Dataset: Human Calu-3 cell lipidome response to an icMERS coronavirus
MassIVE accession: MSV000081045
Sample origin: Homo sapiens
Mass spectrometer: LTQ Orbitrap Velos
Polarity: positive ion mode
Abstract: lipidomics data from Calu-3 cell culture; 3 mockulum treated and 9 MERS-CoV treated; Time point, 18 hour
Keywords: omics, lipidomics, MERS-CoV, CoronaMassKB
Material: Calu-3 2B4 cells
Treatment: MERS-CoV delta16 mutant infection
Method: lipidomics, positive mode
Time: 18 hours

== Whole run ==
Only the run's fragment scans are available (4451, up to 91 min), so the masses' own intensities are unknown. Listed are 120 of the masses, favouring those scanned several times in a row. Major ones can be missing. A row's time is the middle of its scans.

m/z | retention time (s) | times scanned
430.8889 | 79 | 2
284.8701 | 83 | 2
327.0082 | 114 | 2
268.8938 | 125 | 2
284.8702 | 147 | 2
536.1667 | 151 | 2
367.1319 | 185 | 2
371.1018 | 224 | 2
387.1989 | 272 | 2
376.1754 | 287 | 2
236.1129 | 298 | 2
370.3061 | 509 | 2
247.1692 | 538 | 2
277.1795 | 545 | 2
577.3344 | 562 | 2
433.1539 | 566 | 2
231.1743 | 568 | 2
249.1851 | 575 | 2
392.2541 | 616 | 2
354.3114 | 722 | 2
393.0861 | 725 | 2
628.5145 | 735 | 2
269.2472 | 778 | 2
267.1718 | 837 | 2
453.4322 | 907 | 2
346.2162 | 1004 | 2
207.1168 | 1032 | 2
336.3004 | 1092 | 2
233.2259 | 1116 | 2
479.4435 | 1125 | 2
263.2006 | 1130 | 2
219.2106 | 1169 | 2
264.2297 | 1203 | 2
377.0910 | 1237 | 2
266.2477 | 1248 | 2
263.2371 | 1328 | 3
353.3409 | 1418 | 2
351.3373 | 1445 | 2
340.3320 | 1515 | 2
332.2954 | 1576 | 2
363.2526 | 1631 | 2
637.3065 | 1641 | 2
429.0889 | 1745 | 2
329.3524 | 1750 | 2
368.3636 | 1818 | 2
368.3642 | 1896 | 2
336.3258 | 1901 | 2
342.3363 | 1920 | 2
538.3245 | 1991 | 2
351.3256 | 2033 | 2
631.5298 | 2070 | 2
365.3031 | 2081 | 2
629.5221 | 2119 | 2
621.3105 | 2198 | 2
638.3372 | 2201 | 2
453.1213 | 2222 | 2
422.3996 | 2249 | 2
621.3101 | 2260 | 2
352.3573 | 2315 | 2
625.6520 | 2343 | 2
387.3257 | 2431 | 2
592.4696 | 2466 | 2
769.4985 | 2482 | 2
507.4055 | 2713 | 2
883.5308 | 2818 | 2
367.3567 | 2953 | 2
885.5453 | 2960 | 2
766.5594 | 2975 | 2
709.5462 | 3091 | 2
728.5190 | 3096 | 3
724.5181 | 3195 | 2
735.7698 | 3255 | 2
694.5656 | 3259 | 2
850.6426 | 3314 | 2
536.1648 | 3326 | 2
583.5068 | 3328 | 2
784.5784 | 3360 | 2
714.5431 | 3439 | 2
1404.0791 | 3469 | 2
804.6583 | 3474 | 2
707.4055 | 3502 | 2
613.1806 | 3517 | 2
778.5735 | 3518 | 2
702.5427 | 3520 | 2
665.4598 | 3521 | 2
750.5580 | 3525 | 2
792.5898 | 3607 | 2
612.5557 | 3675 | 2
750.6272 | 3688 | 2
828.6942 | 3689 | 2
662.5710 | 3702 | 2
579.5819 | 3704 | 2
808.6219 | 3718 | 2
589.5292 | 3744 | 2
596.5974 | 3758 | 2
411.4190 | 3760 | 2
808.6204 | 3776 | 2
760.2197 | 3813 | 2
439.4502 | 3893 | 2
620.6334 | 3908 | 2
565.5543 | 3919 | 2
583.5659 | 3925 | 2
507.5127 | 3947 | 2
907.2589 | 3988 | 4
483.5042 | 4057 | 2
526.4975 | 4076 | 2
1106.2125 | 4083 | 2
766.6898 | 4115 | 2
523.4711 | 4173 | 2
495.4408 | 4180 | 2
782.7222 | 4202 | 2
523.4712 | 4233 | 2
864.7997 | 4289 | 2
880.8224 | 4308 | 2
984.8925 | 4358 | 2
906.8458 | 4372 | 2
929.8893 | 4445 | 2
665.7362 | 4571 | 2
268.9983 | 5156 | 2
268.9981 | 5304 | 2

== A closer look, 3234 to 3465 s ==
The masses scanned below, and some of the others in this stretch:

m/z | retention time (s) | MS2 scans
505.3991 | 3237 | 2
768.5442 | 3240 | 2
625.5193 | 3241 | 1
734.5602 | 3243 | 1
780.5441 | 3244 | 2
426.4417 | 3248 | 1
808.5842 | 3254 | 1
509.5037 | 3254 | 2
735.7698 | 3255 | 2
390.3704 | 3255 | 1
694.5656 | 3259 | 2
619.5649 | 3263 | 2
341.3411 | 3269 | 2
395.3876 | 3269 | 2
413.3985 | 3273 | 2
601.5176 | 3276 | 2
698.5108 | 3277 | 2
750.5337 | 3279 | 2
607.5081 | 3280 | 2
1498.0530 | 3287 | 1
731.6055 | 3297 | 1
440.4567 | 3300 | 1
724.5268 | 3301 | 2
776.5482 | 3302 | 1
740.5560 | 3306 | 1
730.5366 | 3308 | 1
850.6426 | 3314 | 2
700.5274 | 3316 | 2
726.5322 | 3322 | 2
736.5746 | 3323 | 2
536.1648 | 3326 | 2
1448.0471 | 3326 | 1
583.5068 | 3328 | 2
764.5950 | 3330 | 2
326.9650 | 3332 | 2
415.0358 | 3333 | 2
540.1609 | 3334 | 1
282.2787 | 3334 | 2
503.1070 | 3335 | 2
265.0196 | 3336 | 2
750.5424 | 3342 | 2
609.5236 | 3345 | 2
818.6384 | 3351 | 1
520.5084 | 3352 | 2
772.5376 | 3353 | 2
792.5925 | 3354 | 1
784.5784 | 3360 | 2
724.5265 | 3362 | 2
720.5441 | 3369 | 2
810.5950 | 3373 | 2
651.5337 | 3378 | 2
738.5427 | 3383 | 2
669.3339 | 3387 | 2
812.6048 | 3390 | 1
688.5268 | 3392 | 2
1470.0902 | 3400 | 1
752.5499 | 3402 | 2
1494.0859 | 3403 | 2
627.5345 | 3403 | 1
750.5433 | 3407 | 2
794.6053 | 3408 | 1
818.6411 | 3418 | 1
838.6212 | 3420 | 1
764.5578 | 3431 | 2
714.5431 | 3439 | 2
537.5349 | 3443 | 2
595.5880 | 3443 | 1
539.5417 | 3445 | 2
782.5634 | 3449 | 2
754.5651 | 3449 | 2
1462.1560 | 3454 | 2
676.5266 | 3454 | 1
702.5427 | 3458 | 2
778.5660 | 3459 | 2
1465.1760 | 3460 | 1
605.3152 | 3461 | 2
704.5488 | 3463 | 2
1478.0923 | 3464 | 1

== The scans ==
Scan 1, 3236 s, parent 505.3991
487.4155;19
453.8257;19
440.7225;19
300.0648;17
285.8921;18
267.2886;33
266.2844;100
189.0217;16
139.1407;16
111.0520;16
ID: Ion formula probably C30H53N2O4+. A better scan would help confirm this.

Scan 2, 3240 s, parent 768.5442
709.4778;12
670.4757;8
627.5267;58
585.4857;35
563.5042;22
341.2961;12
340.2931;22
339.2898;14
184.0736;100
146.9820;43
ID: Ion formula probably C43H77NO8P+. The selected precursor is its M+2 isotope peak. Confidence 0.90.

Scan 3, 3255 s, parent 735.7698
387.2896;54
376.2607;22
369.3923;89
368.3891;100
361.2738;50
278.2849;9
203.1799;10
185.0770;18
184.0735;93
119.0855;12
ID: Possibly a dimer of the ion at 368.3891. Fragments with one fitting formula: 119.0855 C9H11+. Formula: undetermined. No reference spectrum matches.

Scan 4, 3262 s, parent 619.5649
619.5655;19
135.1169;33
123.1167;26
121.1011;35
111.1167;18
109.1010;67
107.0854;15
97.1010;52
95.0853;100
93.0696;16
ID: Ion C40H75O4+, likely [M+H-H2O]+ of C40H76O5; structure open. Confidence 0.88. Likely class: Glycerolipids.
Peaks:
  m/z 93.0696 C7H9+
  m/z 95.0853 C7H11+
  m/z 97.1010 C7H13+
  m/z 107.0854 C8H11+
  m/z 109.1010 C8H13+
  m/z 111.1167 C8H15+
  m/z 121.1011 C9H13+
  m/z 123.1167 C9H15+
  m/z 135.1169 C10H15+
  m/z 619.5655 C40H75O4+ precursor

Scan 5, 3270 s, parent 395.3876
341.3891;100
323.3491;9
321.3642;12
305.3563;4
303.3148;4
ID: Ion formula probably C26H51O2+. A better scan would help confirm this. Some main peaks are unassigned, so the spectrum may be mixed.

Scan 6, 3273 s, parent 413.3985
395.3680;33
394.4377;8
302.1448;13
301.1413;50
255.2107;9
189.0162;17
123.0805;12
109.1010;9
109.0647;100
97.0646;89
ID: Ion C26H53O3+, likely [M+H]+ of C26H52O3; structure open. Confidence 0.78.
Peaks:
  m/z 97.0646 C6H9O+
  m/z 109.0647 C7H9O+
  m/z 109.1010 C8H13+
  m/z 123.0805 C8H11O+

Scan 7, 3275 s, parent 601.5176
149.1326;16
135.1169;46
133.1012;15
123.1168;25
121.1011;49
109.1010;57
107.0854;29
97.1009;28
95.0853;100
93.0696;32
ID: Ion C39H69O4+, likely [M+H-H2O]+ of C39H70O5; structure open. Confidence 0.82.
Peaks:
  m/z 93.0696 C7H9+
  m/z 95.0853 C7H11+
  m/z 97.1009 C7H13+
  m/z 107.0854 C8H11+
  m/z 109.1010 C8H13+
  m/z 121.1011 C9H13+
  m/z 123.1168 C9H15+
  m/z 133.1012 C10H13+
  m/z 135.1169 C10H15+
  m/z 149.1326 C11H17+

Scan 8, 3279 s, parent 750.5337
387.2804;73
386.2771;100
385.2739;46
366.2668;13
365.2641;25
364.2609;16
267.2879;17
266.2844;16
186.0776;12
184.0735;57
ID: Formula: undetermined. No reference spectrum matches.

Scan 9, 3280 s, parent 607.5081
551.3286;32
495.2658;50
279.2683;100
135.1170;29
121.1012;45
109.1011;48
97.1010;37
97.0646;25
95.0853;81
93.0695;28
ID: Ion formula probably C41H67O3+.
Peaks:
  m/z 93.0695 C7H9+
  m/z 95.0853 C7H11+
  m/z 97.0646 C6H9O+
  m/z 97.1010 C7H13+
  m/z 109.1011 C8H13+
  m/z 121.1012 C9H13+
  m/z 135.1170 C10H15+
  m/z 279.2683 C19H35O+

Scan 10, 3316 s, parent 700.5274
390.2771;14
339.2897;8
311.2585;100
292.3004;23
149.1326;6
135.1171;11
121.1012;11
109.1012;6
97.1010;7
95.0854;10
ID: Lipid PE O-34:3 (C39H74NO7P, [M+H]+); chains and positions are not fixed. Confidence 0.90.
Peaks:
  m/z 95.0854 C7H11+
  m/z 97.1010 C7H13+
  m/z 109.1012 C8H13+
  m/z 121.1012 C9H13+
  m/z 135.1171 C10H15+
  m/z 149.1326 C11H17+
  m/z 292.3004 C20H38N+
  m/z 311.2585 C19H35O3+
  m/z 339.2897 C21H39O3+
  m/z 390.2771 C20H41NO4P+

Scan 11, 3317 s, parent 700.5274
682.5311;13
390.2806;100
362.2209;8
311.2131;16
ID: Ion formula C39H75NO7P+; adduct and structure open. A better scan would help confirm this.

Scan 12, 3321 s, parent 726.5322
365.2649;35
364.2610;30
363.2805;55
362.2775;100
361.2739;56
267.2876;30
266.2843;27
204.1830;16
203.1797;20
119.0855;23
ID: Fragments with one fitting formula: 119.0855 C9H11+. Formula: undetermined. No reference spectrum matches.

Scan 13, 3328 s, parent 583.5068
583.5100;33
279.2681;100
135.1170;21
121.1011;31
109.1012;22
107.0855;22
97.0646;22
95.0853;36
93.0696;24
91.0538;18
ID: Ion formula probably C39H67O3+. Confidence 0.51.
Peaks:
  m/z 91.0538 C7H7+
  m/z 93.0696 C7H9+
  m/z 95.0853 C7H11+
  m/z 97.0646 C6H9O+
  m/z 107.0855 C8H11+
  m/z 109.1012 C8H13+
  m/z 121.1011 C9H13+
  m/z 135.1170 C10H15+
  m/z 279.2681 C19H35O+
  m/z 583.5100 C39H67O3+ precursor

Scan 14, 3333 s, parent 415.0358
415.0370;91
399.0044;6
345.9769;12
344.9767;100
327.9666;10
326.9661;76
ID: Likely inorganic or metal-containing ion. Confidence 0.80.

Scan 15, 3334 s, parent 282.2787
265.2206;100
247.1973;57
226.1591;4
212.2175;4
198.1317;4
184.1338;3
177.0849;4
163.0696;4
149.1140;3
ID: Ion formula probably C18H36NO+. Some main peaks are unassigned, so the spectrum may be mixed.

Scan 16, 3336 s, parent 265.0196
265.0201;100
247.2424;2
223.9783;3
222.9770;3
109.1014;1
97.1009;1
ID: Likely inorganic or metal-containing ion. A better scan would help confirm this. Confidence 0.78.

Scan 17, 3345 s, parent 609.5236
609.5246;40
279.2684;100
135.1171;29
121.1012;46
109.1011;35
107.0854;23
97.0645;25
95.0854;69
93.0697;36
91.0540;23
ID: Candidate ion formulas, none certain: C41H69O3+ 0.84. If right, neutral C41H68O3, [M+H]+. If C41H69O3+: fragment formulas: 279.2684 C19H35O+, 135.1171 C10H15+, 121.1012 C9H13+, 109.1011 C8H13+, 107.0854 C8H11+, 97.0645 C6H9O+, 95.0854 C7H11+, 93.0697 C7H9+, 91.0540 C7H7+. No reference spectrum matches.

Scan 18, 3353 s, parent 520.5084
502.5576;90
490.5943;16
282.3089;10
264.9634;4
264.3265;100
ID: Ion formula C34H66NO2+; adduct and structure open. A better scan would help confirm this. Some main peaks are unassigned, so the spectrum may be mixed.

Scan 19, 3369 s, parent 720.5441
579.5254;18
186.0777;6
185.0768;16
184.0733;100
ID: Ion formula probably C39H77NO8P+. The selected precursor is its M+2 isotope peak. Confidence 0.69.

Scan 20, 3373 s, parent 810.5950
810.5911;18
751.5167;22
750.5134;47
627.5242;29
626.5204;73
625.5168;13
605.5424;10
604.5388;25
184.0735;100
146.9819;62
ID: Ion C46H85NO8P+, likely [M+H]+ of C46H84NO8P; structure open. Confidence 0.98. Likely class: Glycerophospholipids.
Peaks:
  m/z 184.0735 C5H15NO4P+

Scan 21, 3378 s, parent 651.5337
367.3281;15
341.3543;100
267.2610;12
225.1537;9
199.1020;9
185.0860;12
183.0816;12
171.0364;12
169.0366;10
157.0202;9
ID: Ion formula C43H71O4+; adduct and structure open. A better scan would help confirm this. Some main peaks are unassigned, so the spectrum may be mixed.

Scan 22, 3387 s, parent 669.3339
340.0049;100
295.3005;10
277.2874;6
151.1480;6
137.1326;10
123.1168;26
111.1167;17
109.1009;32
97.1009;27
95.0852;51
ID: Fragments with one fitting formula: 151.1480 C11H19+, 137.1326 C10H17+, 123.1168 C9H15+, 111.1167 C8H15+, 109.1009 C8H13+, 97.1009 C7H13+, 95.0852 C7H11+. Formula: undetermined. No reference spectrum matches.

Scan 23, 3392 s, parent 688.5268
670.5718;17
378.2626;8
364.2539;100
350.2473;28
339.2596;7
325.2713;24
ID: Ion C38H75NO7P+, likely [M+H]+ of C38H74NO7P; structure open. Confidence 0.93. Likely class: Glycerophospholipids. A better scan would help confirm this.
Peaks:
  m/z 350.2473 C24H32NO+
  m/z 378.2626 C22H36NO4+

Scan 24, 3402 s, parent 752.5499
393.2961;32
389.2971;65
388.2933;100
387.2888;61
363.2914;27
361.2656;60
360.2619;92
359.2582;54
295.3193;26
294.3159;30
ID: Formula: undetermined. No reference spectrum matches.

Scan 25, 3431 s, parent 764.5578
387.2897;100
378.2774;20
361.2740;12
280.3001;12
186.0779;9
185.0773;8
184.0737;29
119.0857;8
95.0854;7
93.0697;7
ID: Ion formula C44H79NO7P+; adduct and structure open. Confidence 1.00.
Peaks:
  m/z 93.0697 C7H9+
  m/z 95.0854 C7H11+
  m/z 119.0857 C9H11+
  m/z 184.0737 C5H15NO4P+
  m/z 280.3001 C19H38N+
  m/z 361.2740 C23H37O3+
  m/z 378.2774 C19H41NO4P+
  m/z 387.2897 C25H39O3+

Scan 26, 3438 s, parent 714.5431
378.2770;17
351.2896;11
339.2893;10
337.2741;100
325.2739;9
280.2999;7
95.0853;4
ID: Ion formula C40H77NO7P+; adduct and structure open. Confidence 0.99. Likely class: Glycerophospholipids.
Peaks:
  m/z 95.0853 C7H11+
  m/z 280.2999 C19H38N+
  m/z 325.2739 C20H37O3+
  m/z 337.2741 C21H37O3+
  m/z 339.2893 C21H39O3+
  m/z 351.2896 C22H39O3+
  m/z 378.2770 C19H41NO4P+

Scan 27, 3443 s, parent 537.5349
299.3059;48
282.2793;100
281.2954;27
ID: [M+H]+ of C34H68N2O2; probably N-[2-(hexadecanoylamino)ethyl]hexadecanamide, CCCCCCCCCCCCCCCC(=O)NCCNC(=O)CCCCCCCCCCCCCCC or a near isomer. Confidence 0.73. Likely class: Fatty Acyls.
Peaks:
  m/z 281.2954 C18H37N2+
  m/z 282.2793 C18H36NO+
  m/z 299.3059 C18H39N2O+

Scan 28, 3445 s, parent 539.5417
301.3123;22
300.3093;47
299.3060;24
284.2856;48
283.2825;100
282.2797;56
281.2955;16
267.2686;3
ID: Ion formula C34H69N2O2+; adduct and structure open. The selected precursor is its M+2 isotope peak.

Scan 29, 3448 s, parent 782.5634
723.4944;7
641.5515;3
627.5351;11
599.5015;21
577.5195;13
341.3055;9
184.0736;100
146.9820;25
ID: Ion formula C42H82NNaO8P+; adduct and structure open. Confidence 0.97. Likely class: Glycerophospholipids.
Peaks:
  m/z 146.9820 C2H5NaO4P+
  m/z 341.3055 C21H41O3+
  m/z 723.4944 C39H73NaO8P+

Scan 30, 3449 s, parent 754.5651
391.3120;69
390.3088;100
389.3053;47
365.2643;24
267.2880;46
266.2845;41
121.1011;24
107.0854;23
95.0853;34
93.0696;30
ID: Fragments with one fitting formula: 121.1011 C9H13+, 107.0854 C8H11+, 95.0853 C7H11+, 93.0696 C7H9+. Formula: undetermined. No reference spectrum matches.

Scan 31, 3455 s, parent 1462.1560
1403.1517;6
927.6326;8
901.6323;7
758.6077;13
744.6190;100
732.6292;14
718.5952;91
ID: Ion formula probably C80H164N2NaO14P2+. Another ion of the same compound would help confirm this. Some main peaks are unassigned, so the spectrum may be mixed.

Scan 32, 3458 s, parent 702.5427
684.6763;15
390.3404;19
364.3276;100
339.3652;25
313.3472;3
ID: Ion formula probably C39H77NO7P+. A better scan would help confirm this.

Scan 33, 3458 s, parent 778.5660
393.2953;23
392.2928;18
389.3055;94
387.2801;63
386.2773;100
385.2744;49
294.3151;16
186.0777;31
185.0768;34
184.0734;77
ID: Formula: undetermined. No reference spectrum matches.

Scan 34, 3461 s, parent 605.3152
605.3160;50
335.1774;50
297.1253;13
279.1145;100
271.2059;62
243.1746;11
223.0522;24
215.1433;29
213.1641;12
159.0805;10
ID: Neutral formula C33H50O6P2 ([M+H]+); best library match Bis (2,4-di-tert-butylphenyl) pentaerythritol diphosphite, SMILES CC(C)(C)c1ccc(OP2OCC3(CO2)COP(Oc2ccc(C(C)(C)C)cc2C(C)(C)C)OC3)c(C(C)(C)C)c1. No standard was run, so an isomer is possible.
Peaks:
  m/z 159.0805 C11H11O+
  m/z 213.1641 C16H21+
  m/z 215.1433 C15H19O+
  m/z 223.0522 C11H12O3P+
  m/z 243.1746 C17H23O+
  m/z 271.2059 C19H27O+
  m/z 279.1145 C15H20O3P+
  m/z 335.1774 C19H28O3P+
  m/z 605.3160 C33H51O6P2+ precursor

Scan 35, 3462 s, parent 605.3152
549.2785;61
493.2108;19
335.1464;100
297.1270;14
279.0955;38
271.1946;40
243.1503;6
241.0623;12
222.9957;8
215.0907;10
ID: Ion formula C33H51O6P2+; adduct and structure open. A better scan would help confirm this.

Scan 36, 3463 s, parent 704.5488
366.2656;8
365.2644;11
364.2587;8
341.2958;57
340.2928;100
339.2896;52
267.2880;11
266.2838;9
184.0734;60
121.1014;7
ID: Ion formula probably C39H77NO7P+. The selected precursor is its M+2 isotope peak. Confidence 0.82.

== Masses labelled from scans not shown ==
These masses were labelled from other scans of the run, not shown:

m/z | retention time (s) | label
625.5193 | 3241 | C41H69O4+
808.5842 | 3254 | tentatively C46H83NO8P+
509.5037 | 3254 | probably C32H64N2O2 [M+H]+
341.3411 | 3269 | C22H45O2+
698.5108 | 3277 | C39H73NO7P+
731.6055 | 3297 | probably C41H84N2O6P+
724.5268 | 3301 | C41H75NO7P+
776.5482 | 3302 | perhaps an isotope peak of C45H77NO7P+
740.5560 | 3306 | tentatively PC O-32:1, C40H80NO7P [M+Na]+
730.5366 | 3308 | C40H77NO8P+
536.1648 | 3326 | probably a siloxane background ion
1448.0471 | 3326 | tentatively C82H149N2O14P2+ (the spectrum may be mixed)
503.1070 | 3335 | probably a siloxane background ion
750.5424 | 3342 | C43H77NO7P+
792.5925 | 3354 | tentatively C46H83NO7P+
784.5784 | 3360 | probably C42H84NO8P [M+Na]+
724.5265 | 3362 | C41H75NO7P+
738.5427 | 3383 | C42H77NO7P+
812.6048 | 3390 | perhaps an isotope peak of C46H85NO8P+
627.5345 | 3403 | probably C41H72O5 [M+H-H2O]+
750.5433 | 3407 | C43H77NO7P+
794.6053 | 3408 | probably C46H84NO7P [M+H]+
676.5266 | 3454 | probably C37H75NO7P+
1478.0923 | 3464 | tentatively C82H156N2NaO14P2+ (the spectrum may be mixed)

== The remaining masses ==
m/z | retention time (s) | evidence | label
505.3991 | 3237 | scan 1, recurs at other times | tentatively C30H53N2O4+ (perhaps background, or a peak's tail)
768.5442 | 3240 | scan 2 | perhaps an isotope peak of C43H77NO8P+
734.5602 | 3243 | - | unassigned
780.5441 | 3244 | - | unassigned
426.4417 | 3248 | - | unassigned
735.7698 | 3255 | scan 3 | unassigned
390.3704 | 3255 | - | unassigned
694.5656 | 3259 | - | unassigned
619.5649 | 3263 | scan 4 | probably C40H76O5 [M+H-H2O]+
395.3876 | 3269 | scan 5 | tentatively C26H51O2+ (the spectrum may be mixed)
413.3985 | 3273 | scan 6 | probably C26H52O3 [M+H]+
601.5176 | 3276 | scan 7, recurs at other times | probably C39H70O5 [M+H-H2O]+ (perhaps background, or a peak's tail)
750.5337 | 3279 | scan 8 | unassigned
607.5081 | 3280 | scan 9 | tentatively C41H67O3+
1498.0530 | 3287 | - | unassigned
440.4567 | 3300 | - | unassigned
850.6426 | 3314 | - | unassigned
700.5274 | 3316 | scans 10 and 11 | PE O-34:3, C39H74NO7P [M+H]+
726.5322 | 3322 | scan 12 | unassigned
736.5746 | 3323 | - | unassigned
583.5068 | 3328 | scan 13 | tentatively C39H67O3+
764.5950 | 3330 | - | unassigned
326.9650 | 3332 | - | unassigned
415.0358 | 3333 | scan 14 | probably an inorganic or metal-containing ion
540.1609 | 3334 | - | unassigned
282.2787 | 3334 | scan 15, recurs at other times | tentatively C18H36NO+ (the spectrum may be mixed) (perhaps background, or a peak's tail)
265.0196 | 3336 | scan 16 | probably an inorganic or metal-containing ion
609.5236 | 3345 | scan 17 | unassigned
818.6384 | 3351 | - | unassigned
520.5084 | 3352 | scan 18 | probably C34H66NO2+ (the spectrum may be mixed)
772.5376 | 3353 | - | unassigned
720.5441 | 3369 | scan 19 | perhaps an isotope peak of C39H77NO8P+
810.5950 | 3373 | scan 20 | probably C46H84NO8P [M+H]+
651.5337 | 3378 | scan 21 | probably C43H71O4+ (the spectrum may be mixed)
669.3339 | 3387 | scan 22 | unassigned
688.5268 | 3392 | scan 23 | probably C38H74NO7P [M+H]+
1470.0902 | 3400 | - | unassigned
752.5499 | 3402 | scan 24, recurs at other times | unassigned (perhaps background, or a peak's tail)
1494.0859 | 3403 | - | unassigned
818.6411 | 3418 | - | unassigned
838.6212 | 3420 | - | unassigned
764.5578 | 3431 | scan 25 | C44H79NO7P+
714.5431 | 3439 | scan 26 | C40H77NO7P+
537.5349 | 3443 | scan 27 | likely N-[2-(hexadecanoylamino)ethyl]hexadecanamide or an isomer, C34H68N2O2 [M+H]+, usually a lab contaminant
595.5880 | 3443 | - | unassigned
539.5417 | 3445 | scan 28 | perhaps an isotope peak of C34H69N2O2+
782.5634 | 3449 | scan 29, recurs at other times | C42H82NNaO8P+ (perhaps background, or a peak's tail)
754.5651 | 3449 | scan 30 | unassigned
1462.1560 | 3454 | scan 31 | tentatively C80H164N2NaO14P2+ (the spectrum may be mixed)
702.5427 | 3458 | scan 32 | tentatively C39H77NO7P+
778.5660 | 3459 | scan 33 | unassigned
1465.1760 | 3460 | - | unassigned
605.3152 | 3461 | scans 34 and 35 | putatively Bis (2,4-di-tert-butylphenyl) pentaerythritol diphosphite, C33H50O6P2 [M+H]+, usually a lab contaminant
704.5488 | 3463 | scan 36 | perhaps an isotope peak of C39H77NO7P+